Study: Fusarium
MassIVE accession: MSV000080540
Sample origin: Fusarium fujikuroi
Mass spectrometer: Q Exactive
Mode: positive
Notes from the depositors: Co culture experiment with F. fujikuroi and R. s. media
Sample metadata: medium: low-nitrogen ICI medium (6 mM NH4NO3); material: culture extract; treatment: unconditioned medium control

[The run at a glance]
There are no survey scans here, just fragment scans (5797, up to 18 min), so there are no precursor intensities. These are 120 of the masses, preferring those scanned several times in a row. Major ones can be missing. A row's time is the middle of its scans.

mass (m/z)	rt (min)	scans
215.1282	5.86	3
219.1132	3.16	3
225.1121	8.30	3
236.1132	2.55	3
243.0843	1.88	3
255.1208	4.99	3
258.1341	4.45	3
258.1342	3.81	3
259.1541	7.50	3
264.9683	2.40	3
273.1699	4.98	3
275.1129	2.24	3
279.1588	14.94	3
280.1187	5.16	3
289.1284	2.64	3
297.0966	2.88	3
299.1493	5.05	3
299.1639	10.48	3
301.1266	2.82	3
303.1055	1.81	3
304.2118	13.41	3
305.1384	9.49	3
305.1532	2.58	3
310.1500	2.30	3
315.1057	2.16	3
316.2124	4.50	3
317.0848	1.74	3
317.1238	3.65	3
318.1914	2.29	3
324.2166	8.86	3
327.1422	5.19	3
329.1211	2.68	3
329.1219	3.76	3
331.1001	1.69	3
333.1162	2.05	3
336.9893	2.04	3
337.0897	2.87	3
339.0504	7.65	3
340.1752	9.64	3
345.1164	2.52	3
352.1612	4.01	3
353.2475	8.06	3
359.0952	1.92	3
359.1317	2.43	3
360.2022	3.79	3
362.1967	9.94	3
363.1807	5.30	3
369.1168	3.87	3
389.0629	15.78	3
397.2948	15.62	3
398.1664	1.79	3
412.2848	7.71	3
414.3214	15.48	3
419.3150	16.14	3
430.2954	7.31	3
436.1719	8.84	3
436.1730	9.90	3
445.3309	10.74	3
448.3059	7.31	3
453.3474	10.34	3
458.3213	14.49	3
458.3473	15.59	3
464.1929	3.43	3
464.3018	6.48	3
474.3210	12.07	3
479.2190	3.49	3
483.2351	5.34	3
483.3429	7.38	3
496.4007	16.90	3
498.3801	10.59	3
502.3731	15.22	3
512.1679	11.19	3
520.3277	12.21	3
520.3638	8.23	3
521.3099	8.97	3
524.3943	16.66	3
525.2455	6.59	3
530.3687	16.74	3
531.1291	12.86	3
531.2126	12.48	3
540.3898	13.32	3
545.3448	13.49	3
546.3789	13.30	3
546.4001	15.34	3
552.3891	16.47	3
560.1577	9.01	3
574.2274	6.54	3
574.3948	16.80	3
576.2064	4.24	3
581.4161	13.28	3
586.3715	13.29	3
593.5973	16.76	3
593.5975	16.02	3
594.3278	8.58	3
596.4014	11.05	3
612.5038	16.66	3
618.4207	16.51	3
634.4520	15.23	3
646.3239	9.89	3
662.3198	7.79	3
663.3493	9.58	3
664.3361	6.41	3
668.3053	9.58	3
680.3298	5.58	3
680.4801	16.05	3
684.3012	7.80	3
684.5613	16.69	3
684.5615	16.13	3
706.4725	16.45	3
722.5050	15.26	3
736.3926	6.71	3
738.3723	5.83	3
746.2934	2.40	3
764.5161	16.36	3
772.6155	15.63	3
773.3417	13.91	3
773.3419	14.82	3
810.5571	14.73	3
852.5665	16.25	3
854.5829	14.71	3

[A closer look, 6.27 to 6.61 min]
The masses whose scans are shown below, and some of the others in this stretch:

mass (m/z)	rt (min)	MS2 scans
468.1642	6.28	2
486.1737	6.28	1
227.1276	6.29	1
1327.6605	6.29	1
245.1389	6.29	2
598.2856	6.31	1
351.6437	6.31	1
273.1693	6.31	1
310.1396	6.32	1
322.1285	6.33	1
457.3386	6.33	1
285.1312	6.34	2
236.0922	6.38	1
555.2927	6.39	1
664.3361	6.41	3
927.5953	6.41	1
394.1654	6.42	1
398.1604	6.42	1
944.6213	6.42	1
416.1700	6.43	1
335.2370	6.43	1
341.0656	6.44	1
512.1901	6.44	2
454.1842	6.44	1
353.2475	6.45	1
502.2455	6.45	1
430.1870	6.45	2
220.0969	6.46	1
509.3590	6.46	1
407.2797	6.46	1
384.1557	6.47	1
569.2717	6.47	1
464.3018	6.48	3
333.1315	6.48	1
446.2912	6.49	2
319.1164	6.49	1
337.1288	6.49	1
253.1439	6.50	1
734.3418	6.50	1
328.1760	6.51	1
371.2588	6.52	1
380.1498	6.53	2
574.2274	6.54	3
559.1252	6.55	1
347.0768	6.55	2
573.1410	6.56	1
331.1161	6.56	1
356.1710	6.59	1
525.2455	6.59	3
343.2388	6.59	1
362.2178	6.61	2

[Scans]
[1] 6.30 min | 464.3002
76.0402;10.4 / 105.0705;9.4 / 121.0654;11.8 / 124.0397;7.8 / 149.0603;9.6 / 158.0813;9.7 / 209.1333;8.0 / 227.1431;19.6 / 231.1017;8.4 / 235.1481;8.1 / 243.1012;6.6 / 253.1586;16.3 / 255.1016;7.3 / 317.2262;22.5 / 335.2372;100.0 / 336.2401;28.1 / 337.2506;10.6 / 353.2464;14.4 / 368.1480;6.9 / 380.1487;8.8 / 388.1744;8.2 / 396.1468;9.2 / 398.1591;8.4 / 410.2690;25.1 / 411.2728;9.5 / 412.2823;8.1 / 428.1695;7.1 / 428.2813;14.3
[M+H]+ of C26H41NO6; best candidate, uncertain: 7-oxo-glycodeoxycholate, CC(CCC(=O)NCC(=O)O)C1CCC2C3C(=O)CC4CC(O)CCC4(C)C3CC(O)C12C. (p = 0.50).
Fragment ions: 428.2813 = C26H38NO4+ (loss of 2 H2O); 410.2690 = C26H36NO3+ (loss of 3 H2O); 335.2372 = C24H31O+; 317.2262 = C24H29+; 255.1016 = C16H15O3+; 253.1586 = C18H21O+; 243.1012 = C15H15O3+; 235.1481 = C18H19+; 231.1017 = C14H15O3+; 227.1431 = C16H19O+; 209.1333 = C16H17+; 158.0813 = C7H12NO3+; 149.0603 = C9H9O2+; 124.0397 = C6H6NO2+; 121.0654 = C8H9O+; 105.0705 = C8H9+; 76.0402 = C2H6NO2+
Candidates for C26H41NO6 [M+H]+, with the chance of each: 7-oxo-glycodeoxycholate, CC(CCC(=O)NCC(=O)O)C1CCC2C3C(=O)CC4CC(O)CCC4(C)C3CC(O)C12C, p=50%; other, p=50%

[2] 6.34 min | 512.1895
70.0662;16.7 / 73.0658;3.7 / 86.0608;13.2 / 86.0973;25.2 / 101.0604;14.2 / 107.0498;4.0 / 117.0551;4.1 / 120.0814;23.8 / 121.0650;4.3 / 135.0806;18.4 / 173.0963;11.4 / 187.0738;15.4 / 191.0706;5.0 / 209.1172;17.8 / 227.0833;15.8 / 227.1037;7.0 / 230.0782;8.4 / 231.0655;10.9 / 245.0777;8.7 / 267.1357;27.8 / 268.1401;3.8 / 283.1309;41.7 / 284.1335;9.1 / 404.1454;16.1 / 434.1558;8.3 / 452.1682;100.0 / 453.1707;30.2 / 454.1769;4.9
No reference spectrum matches. No confident formula. Precursor loses C2H4O2 to 452.1682. Small ions: 120.0814 C8H10N+, 101.0604 C5H9O2+, 86.0973 C5H12N+, 86.0608 C4H8NO+, 70.0662 C4H8N+. Possible markers: 120.0814 (phenylalanine immonium), 86.0973 (leucine or isoleucine immonium), 70.0662 (proline immonium).

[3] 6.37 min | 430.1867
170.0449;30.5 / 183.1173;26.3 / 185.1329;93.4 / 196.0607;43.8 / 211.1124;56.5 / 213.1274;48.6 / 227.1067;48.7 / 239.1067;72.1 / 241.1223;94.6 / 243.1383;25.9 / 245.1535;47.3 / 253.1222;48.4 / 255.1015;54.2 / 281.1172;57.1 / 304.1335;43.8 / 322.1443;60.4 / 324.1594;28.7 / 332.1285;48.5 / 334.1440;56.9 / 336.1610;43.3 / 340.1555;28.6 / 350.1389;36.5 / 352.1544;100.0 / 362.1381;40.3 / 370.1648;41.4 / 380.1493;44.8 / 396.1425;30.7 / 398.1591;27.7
Reads as calcium adduct ion (CaC17H32N3O7+). (p = 0.63)

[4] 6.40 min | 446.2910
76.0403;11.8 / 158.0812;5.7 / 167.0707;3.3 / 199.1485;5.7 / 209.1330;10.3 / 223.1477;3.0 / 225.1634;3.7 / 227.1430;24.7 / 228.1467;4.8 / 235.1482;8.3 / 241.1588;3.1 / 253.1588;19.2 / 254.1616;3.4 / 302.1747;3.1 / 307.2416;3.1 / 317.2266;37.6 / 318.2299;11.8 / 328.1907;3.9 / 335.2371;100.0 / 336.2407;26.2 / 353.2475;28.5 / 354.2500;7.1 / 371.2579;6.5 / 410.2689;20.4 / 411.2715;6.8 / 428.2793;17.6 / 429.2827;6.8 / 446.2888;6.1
Appears at about the same time as scan 1, and the two masses fit one molecule, C26H41NO6, as [M+H]+ there and [M+H-H2O]+ here. The ion is then C26H40NO5+.
Fragment ions: 446.2888 = precursor; 428.2793 = C26H38NO4+ (loss of H2O); 410.2689 = C26H36NO3+ (loss of 2 H2O); 371.2579 = C24H35O3+ (loss of C2H5NO2); 353.2475 = C24H33O2+ (loss of C2H7NO3); 335.2371 = C24H31O+; 317.2266 = C24H29+; 253.1588 = C18H21O+; 235.1482 = C18H19+; 227.1430 = C16H19O+; 209.1330 = C16H17+; 199.1485 = C15H19+; 158.0812 = C7H12NO3+; 76.0403 = C2H6NO2+

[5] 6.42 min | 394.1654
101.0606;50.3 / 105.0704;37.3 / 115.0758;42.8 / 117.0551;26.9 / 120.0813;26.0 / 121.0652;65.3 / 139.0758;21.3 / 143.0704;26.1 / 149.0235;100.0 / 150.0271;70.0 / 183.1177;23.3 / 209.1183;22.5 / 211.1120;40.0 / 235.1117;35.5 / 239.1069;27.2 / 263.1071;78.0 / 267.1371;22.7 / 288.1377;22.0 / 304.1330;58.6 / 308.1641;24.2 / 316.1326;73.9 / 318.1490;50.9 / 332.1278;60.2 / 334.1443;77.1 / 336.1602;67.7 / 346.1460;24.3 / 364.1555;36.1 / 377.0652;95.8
Ion formula probably C23H24NO5+. Another ion of the same compound would help confirm this. (p = 0.55).
Fragment ions: 364.1555 = C22H22NO4+ (loss of CH2O); 346.1460 = C22H20NO3+ (loss of CH4O2); 336.1602 = C21H22NO3+ (loss of C2H2O2); 334.1443 = C21H20NO3+ (loss of C2H4O2); 332.1278 = C21H18NO3+ (loss of C2H6O2); 318.1490 = C21H20NO2+ (loss of C2H4O3); 316.1326 = C21H18NO2+ (loss of C2H6O3); 308.1641 = C20H22NO2+ (loss of C3H2O3); 304.1330 = C20H18NO2+ (loss of C3H6O3); 288.1377 = C20H18NO+; 263.1071 = C18H15O2+; 239.1069 = C16H15O2+; 235.1117 = C17H15O+; 211.1120 = C15H15O+; 209.1183 = C12H17O3+; 183.1177 = C14H15+; 149.0235 = C8H5O3+; 143.0704 = C7H11O3+; 139.0758 = C8H11O2+; 121.0652 = C8H9O+; 120.0813 = C8H10N+; 117.0551 = C5H9O3+; 115.0758 = C6H11O2+; 105.0704 = C8H9+; 101.0606 = C5H9O2+

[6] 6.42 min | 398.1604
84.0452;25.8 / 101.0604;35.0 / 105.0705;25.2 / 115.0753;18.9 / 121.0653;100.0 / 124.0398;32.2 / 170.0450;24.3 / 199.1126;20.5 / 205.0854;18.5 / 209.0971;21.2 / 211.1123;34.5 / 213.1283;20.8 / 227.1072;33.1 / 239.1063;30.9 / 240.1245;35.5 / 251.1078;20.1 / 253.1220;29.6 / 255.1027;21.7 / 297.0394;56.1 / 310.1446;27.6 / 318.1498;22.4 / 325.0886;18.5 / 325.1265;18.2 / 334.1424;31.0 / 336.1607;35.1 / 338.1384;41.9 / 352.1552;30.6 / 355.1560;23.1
Ion formula probably C22H24NO6+. (p = 0.60).
Fragment ions: 355.1560 = C21H23O5+ (loss of HNCO); 352.1552 = C21H22NO4+ (loss of CH2O2); 338.1384 = C20H20NO4+ (loss of C2H4O2); 336.1607 = C21H22NO3+ (loss of CH2O3); 334.1424 = C18H22O6+•; 318.1498 = C21H20NO2+ (loss of CH4O4); 310.1446 = C19H20NO3+ (loss of C3H4O3); 297.0394 = C16H9O6+; 255.1027 = C16H15O3+; 253.1220 = C17H17O2+; 251.1078 = C17H15O2+; 240.1245 = C12H18NO4+; 239.1063 = C16H15O2+; 227.1072 = C15H15O2+; 213.1283 = C15H17O+; 211.1123 = C15H15O+; 209.0971 = C15H13O+; 205.0854 = C12H13O3+; 199.1126 = C14H15O+; 170.0450 = C7H8NO4+; 124.0398 = C6H6NO2+; 121.0653 = C8H9O+; 115.0753 = C6H11O2+; 105.0705 = C8H9+; 101.0604 = C5H9O2+; 84.0452 = C4H6NO+

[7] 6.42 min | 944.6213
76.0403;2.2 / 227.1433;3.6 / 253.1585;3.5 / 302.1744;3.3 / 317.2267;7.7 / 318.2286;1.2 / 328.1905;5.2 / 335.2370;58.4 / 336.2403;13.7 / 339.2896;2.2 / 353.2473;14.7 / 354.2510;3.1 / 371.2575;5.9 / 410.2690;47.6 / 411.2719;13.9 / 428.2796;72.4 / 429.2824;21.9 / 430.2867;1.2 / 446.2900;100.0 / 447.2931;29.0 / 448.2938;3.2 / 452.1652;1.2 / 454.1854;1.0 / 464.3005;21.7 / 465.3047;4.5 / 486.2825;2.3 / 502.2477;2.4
Comes out with scan 1, and together they fit one molecule, C26H41NO6, as [M+H]+ there and [2M+NH4]+ here. [2M+NH4]+ of C26H41NO6; best candidate, uncertain: 7-oxo-glycodeoxycholate, CC(CCC(=O)NCC(=O)O)C1CCC2C3C(=O)CC4CC(O)CCC4(C)C3CC(O)C12C. (p = 0.56). Class: Steroids and steroid derivatives. Another ion of the same compound would help confirm this.
Fragment ions: 428.2796 = C26H38NO4+; 410.2690 = C26H36NO3+; 335.2370 = C24H31O+; 328.1905 = C20H26NO3+; 317.2267 = C24H29+

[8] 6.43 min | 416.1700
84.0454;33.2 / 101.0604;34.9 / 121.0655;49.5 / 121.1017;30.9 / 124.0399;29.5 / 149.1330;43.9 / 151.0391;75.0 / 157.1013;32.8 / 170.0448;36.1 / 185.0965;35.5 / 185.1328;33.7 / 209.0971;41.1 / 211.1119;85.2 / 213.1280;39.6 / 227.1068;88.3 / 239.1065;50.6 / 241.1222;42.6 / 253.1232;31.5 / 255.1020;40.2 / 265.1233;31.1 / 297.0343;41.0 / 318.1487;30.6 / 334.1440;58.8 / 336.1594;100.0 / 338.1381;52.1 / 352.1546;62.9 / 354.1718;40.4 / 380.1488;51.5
Ion C22H26NO7+, likely [M+H]+ of C22H25NO7; structure open. (p = 0.95). Class: Prenol lipids.
Fragment ions: 380.1488 = C22H22NO5+ (loss of 2 H2O); 354.1718 = C21H24NO4+ (loss of CH2O3); 352.1546 = C21H22NO4+ (loss of CH2O2 + H2O); 338.1381 = C20H20NO4+ (loss of C2H6O3); 336.1594 = C21H22NO3+ (loss of CH4O4); 334.1440 = C21H20NO3+; 318.1487 = C21H20NO2+; 265.1233 = C18H17O2+; 255.1020 = C16H15O3+; 253.1232 = C17H17O2+; 241.1222 = C16H17O2+; 239.1065 = C16H15O2+; 227.1068 = C15H15O2+; 213.1280 = C15H17O+; 211.1119 = C15H15O+; 209.0971 = C15H13O+; 185.1328 = C14H17+; 185.0965 = C13H13O+; 170.0448 = C7H8NO4+; 157.1013 = C12H13+; 151.0391 = C8H7O3+; 149.1330 = C11H17+; 124.0399 = C6H6NO2+; 121.1017 = C9H13+; 121.0655 = C8H9O+; 101.0604 = C5H9O2+; 84.0454 = C4H6NO+
Candidates for C22H25NO7 [M+H]+, with the chance of each: CC(C=CC=C(C)C(=O)C12OC1C(O)(CCO)NC2=O)=CC(C)=CC1=CCOC1=O, p=50%; other, p=50%

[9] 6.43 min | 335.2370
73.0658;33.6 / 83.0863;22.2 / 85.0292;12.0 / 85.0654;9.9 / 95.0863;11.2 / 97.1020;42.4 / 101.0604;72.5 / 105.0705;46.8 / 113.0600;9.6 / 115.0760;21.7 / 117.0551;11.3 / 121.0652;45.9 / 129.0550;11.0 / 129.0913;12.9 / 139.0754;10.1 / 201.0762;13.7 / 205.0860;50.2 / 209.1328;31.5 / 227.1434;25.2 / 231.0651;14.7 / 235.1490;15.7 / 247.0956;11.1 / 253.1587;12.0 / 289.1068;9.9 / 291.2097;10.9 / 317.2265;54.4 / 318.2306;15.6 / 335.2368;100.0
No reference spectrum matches. No confident formula. Precursor loses H2O to 317.2265. Small ions: 117.0551 C5H9O3+, 115.0760 C6H11O2+, 105.0705 C8H9+, 101.0604 C5H9O2+, 97.1020 C7H13+, 95.0863 C7H11+, 85.0654 C5H9O+, 85.0292 C4H5O2+, 83.0863 C6H11+, 73.0658 C4H9O+.

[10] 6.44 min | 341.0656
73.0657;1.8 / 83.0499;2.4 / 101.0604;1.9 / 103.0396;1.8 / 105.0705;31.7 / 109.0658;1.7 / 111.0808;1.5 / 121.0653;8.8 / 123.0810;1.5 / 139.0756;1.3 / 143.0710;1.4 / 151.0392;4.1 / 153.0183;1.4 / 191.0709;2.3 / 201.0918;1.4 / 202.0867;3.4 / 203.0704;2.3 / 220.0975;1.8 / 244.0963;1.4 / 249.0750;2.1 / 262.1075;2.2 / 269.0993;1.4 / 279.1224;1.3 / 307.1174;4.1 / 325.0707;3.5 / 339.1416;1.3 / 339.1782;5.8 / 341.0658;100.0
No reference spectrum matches. No confident formula. Small ions: 109.0658 C7H9O+, 105.0705 C8H9+, 103.0396 C4H7O3+, 101.0604 C5H9O2+, 83.0499 C5H7O+, 73.0657 C4H9O+.

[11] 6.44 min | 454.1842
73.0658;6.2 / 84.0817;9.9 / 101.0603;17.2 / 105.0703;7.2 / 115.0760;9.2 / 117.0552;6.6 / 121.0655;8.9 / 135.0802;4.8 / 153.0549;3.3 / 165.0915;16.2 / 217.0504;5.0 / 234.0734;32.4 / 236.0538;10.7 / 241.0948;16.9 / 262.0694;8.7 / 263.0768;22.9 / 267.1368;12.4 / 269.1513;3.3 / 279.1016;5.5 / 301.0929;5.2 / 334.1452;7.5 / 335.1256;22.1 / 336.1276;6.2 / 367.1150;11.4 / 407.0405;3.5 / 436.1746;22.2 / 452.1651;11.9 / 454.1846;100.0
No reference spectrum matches. Candidate ion formulas, none certain: C23H29NNaO7+ 0.71. If right, neutral C23H29NO7, [M+Na]+. Under C23H29NNaO7+: fragment formulas: 436.1746 C23H27NNaO6+, 367.1150 C19H20NaO6+, 335.1256 C19H20NaO4+, 334.1452 C21H20NO3+, 269.1513 C16H22NaO2+, 267.1368 C16H20NaO2+, 262.0694 C11H13NNaO5+, 236.0538 C9H11NNaO5+, 234.0734 C10H13NNaO4+, 217.0504 C12H9O4+, 165.0915 C10H13O2+, 153.0549 C8H9O3+, 135.0802 C9H11O+, 121.0655 C8H9O+, 117.0552 C5H9O3+, 115.0760 C6H11O2+, 105.0703 C8H9+, 101.0603 C5H9O2+, 84.0817 C5H10N+, 73.0658 C4H9O+. Precursor loses H2O to 436.1746.

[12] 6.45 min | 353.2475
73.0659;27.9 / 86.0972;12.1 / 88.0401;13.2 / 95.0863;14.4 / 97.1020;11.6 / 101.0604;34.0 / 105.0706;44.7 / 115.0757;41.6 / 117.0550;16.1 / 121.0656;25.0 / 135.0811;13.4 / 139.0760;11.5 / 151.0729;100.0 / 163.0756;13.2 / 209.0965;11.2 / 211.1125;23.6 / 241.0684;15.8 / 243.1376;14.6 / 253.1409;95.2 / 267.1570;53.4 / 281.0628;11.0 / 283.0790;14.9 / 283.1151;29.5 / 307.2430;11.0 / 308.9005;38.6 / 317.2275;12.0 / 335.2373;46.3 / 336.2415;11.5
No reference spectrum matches. No confident formula. Precursor loses H2O to 335.2373, 2 H2O to 317.2275, CH2O2 to 307.2430. Small ions: 135.0811 C9H11O+, 121.0656 C8H9O+, 117.0550 C5H9O3+, 105.0706 C8H9+, 101.0604 C5H9O2+, 97.1020 C7H13+, 95.0863 C7H11+, 88.0401 C3H6NO2+, 86.0972 C5H12N+, 73.0659 C4H9O+.

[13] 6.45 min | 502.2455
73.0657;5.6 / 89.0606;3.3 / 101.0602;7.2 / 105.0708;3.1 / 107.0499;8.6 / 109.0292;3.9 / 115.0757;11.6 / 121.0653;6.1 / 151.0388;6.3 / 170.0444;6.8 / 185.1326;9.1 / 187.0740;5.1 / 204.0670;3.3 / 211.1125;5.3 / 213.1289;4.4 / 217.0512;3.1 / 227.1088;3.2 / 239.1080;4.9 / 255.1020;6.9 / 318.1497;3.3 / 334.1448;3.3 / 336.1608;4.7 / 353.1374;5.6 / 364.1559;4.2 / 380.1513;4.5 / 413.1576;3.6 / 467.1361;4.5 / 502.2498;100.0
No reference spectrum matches. No confident formula. Small ions: 109.0292 C6H5O2+, 107.0499 C7H7O+, 105.0708 C8H9+, 101.0602 C5H9O2+, 89.0606 C4H9O2+, 73.0657 C4H9O+. Possible markers: 89.0606 (polyethylene glycol unit).

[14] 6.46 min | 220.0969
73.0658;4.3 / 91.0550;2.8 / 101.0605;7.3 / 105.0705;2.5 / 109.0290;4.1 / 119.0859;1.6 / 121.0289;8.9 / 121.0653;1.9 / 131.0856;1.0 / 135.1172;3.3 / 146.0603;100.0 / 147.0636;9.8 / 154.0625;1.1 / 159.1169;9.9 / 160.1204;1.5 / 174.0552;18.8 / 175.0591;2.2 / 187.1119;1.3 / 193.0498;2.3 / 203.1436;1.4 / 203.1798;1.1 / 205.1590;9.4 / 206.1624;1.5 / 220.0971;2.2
Ion formula probably C12H14NO3+. (p = 0.75).
Fragment ions: 220.0971 = precursor; 174.0552 = C10H8NO2+ (loss of C2H6O); 146.0603 = C9H8NO+ (loss of C3H6O2); 121.0289 = C7H5O2+ (loss of C5H9NO); 109.0290 = C6H5O2+; 101.0605 = C5H9O2+; 73.0658 = C4H9O+

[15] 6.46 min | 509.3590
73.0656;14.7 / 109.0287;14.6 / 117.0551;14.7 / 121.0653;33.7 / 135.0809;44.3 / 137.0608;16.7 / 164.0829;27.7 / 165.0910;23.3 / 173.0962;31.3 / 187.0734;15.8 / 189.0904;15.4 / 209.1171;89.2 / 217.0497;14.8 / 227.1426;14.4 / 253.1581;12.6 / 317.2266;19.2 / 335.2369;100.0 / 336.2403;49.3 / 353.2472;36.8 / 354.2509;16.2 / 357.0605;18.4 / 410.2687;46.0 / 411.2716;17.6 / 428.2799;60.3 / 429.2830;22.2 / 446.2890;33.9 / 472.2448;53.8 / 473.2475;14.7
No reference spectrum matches. No confident formula. Small ions: 117.0551 C5H9O3+, 73.0656 C4H9O+.

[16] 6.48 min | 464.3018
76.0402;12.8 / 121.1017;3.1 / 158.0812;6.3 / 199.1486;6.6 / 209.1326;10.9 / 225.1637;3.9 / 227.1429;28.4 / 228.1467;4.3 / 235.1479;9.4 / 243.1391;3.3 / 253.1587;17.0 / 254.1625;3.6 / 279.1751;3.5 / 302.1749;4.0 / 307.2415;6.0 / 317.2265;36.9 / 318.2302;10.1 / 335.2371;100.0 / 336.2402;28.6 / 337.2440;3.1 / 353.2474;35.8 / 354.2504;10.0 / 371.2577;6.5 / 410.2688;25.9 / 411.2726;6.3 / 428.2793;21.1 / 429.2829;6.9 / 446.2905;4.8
Ion formula probably C26H42NO6+. (p = 0.81). Class: Steroids and steroid derivatives.
Fragment ions: 446.2905 = C26H40NO5+ (loss of H2O); 428.2793 = C26H38NO4+ (loss of 2 H2O); 410.2688 = C26H36NO3+ (loss of 3 H2O); 371.2577 = C24H35O3+ (loss of C2H7NO3); 353.2474 = C24H33O2+; 335.2371 = C24H31O+; 317.2265 = C24H29+; 307.2415 = C23H31+; 253.1587 = C18H21O+; 235.1479 = C18H19+; 227.1429 = C16H19O+; 209.1326 = C16H17+; 199.1486 = C15H19+; 158.0812 = C7H12NO3+; 76.0402 = C2H6NO2+

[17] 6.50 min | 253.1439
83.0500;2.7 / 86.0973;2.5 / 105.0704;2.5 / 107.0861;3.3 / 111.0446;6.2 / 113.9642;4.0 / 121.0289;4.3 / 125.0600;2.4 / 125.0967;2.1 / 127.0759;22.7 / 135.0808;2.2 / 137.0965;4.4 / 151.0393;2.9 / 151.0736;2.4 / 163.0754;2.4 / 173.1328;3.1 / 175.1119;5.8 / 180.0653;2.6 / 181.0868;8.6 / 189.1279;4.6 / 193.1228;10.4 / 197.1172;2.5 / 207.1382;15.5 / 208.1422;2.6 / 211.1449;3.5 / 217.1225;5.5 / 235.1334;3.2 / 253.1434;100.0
The ion is best explained as C14H21O4+.
Fragment ions: 253.1434 = precursor; 235.1334 = C14H19O3+ (loss of H2O); 217.1225 = C14H17O2+ (loss of 2 H2O); 207.1382 = C13H19O2+ (loss of CH2O2); 197.1172 = C11H17O3+ (loss of C3H4O); 193.1228 = C12H17O2+ (loss of C2H4O2); 189.1279 = C13H17O+ (loss of CH2O2 + H2O); 181.0868 = C10H13O3+ (loss of C4H8O); 175.1119 = C12H15O+ (loss of C2H6O3); 173.1328 = C13H17+ (loss of CH4O4); 163.0754 = C10H11O2+ (loss of C4H10O2); 151.0393 = C8H7O3+; 137.0965 = C9H13O+; 135.0808 = C9H11O+; 127.0759 = C7H11O2+; 125.0967 = C8H13O+; 125.0600 = C7H9O2+; 121.0289 = C7H5O2+; 111.0446 = C6H7O2+; 107.0861 = C8H11+; 105.0704 = C8H9+; 83.0500 = C5H7O+

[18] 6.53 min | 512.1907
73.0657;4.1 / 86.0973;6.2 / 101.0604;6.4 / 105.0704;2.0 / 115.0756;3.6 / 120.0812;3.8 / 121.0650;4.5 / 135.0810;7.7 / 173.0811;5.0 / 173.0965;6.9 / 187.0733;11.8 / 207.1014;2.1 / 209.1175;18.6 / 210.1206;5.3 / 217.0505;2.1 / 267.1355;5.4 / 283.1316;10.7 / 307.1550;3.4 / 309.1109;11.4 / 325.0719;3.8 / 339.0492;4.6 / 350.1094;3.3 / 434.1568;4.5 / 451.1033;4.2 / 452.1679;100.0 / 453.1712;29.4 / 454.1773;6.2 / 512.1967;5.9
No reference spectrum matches. No confident formula. Precursor loses C8H13NO5 to 309.1109. Small ions: 101.0604 C5H9O2+, 86.0973 C5H12N+.

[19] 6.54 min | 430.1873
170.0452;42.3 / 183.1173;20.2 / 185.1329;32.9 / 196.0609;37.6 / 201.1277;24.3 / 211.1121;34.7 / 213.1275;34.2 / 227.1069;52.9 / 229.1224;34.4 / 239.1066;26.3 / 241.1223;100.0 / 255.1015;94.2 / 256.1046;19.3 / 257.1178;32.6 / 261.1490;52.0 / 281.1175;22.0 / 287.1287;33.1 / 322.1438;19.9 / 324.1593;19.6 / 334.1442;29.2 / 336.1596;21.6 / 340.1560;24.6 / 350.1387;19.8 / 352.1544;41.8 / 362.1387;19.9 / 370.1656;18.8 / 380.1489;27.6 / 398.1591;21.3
Reads as calcium adduct ion (CaC17H32N3O7+). (p = 0.63)

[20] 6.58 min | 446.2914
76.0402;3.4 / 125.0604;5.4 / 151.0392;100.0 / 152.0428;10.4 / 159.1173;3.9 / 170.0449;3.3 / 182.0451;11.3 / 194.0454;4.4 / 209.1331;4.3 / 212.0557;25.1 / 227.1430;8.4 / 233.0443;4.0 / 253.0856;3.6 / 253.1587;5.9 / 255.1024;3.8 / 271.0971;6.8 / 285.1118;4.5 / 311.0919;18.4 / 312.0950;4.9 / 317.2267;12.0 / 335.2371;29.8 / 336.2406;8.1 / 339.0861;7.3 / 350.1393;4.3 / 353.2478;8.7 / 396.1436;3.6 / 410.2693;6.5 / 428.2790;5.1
This mass peaks at the same time as that of scan 1, and together they fit one molecule, C26H41NO6, as [M+H]+ there and [M+H-H2O]+ here. So this ion is probably C26H40NO5+.
Fragment ions: 428.2790 = C26H38NO4+ (loss of H2O); 410.2693 = C26H36NO3+ (loss of 2 H2O); 353.2478 = C24H33O2+ (loss of C2H7NO3); 335.2371 = C24H31O+; 317.2267 = C24H29+; 253.1587 = C18H21O+; 233.0443 = C12H9O5+; 227.1430 = C16H19O+; 212.0557 = C9H10NO5+; 209.1331 = C16H17+; 194.0454 = C9H8NO4+; 182.0451 = C8H8NO4+; 151.0392 = C8H7O3+; 125.0604 = C7H9O2+
Candidates for C26H41NO6 [M+H-H2O]+, with the chance of each: 7-oxo-glycodeoxycholate, CC(CCC(=O)NCC(=O)O)C1CCC2C3C(=O)CC4CC(O)CCC4(C)C3CC(O)C12C, p=31%; other, p=69%

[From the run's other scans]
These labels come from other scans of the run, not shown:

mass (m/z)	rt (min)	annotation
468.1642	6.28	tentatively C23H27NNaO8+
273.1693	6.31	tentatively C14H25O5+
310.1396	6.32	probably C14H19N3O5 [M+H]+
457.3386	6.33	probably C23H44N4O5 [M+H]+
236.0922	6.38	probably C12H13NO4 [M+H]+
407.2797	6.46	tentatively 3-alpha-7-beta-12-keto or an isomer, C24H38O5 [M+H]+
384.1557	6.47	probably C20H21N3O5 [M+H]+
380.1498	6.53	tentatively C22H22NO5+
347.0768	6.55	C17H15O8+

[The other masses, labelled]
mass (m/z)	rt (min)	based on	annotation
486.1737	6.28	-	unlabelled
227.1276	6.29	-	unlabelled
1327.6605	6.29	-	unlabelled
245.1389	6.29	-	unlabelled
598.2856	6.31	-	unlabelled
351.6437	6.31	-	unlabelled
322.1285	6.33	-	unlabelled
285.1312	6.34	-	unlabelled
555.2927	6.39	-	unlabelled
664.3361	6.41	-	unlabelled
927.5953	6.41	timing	probably [2M+H]+ of the molecule that gives 464.3018 (tentatively 7-oxo-glycodeoxycholate)
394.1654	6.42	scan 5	tentatively C23H24NO5+
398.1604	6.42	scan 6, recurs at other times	tentatively C22H24NO6+ (perhaps background, or a peak's tail)
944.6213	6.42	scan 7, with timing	probably [2M+NH4]+ of the molecule that gives 464.3018 (tentatively 7-oxo-glycodeoxycholate)
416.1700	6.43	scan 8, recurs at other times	probably C22H25NO7 [M+H]+ (perhaps background, or a peak's tail)
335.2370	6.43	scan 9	unlabelled
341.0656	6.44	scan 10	unlabelled
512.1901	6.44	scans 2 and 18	unlabelled
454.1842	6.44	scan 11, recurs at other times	unlabelled (perhaps background, or a peak's tail)
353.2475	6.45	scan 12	unlabelled
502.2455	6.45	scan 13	unlabelled
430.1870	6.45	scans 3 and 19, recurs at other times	probably a calcium adduct ion (perhaps background, or a peak's tail)
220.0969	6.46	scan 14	tentatively C12H14NO3+
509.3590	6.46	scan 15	unlabelled
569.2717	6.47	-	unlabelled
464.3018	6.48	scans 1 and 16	tentatively 7-oxo-glycodeoxycholate, C26H41NO6 [M+H]+
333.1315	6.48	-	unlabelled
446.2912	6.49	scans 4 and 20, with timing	probably [M+H-H2O]+ of the molecule that gives 464.3018 (tentatively 7-oxo-glycodeoxycholate)
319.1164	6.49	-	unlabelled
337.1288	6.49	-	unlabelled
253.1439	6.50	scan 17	C14H21O4+
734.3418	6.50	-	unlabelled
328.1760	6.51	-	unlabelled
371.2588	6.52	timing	probably [M+H-2H2O]+ of the molecule that gives 407.2797 (tentatively 3-alpha-7-beta-12-keto or an isomer)
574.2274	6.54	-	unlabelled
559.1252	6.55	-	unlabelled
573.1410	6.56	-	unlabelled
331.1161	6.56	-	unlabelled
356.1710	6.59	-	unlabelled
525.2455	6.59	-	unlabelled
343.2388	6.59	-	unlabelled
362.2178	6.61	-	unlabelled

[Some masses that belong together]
- At 6.46 min, 2 masses probably come from one molecule, tentatively 3-alpha-7-beta-12-keto or an isomer (C24H38O5): 407.2797 [M+H]+ and 371.2588 [M+H-2H2O]+.
- At 6.48 min, 4 masses probably come from one molecule, tentatively 7-oxo-glycodeoxycholate (C26H41NO6): 464.3018 [M+H]+, 446.2912 [M+H-H2O]+, 927.5953 [2M+H]+ and 944.6213 [2M+NH4]+.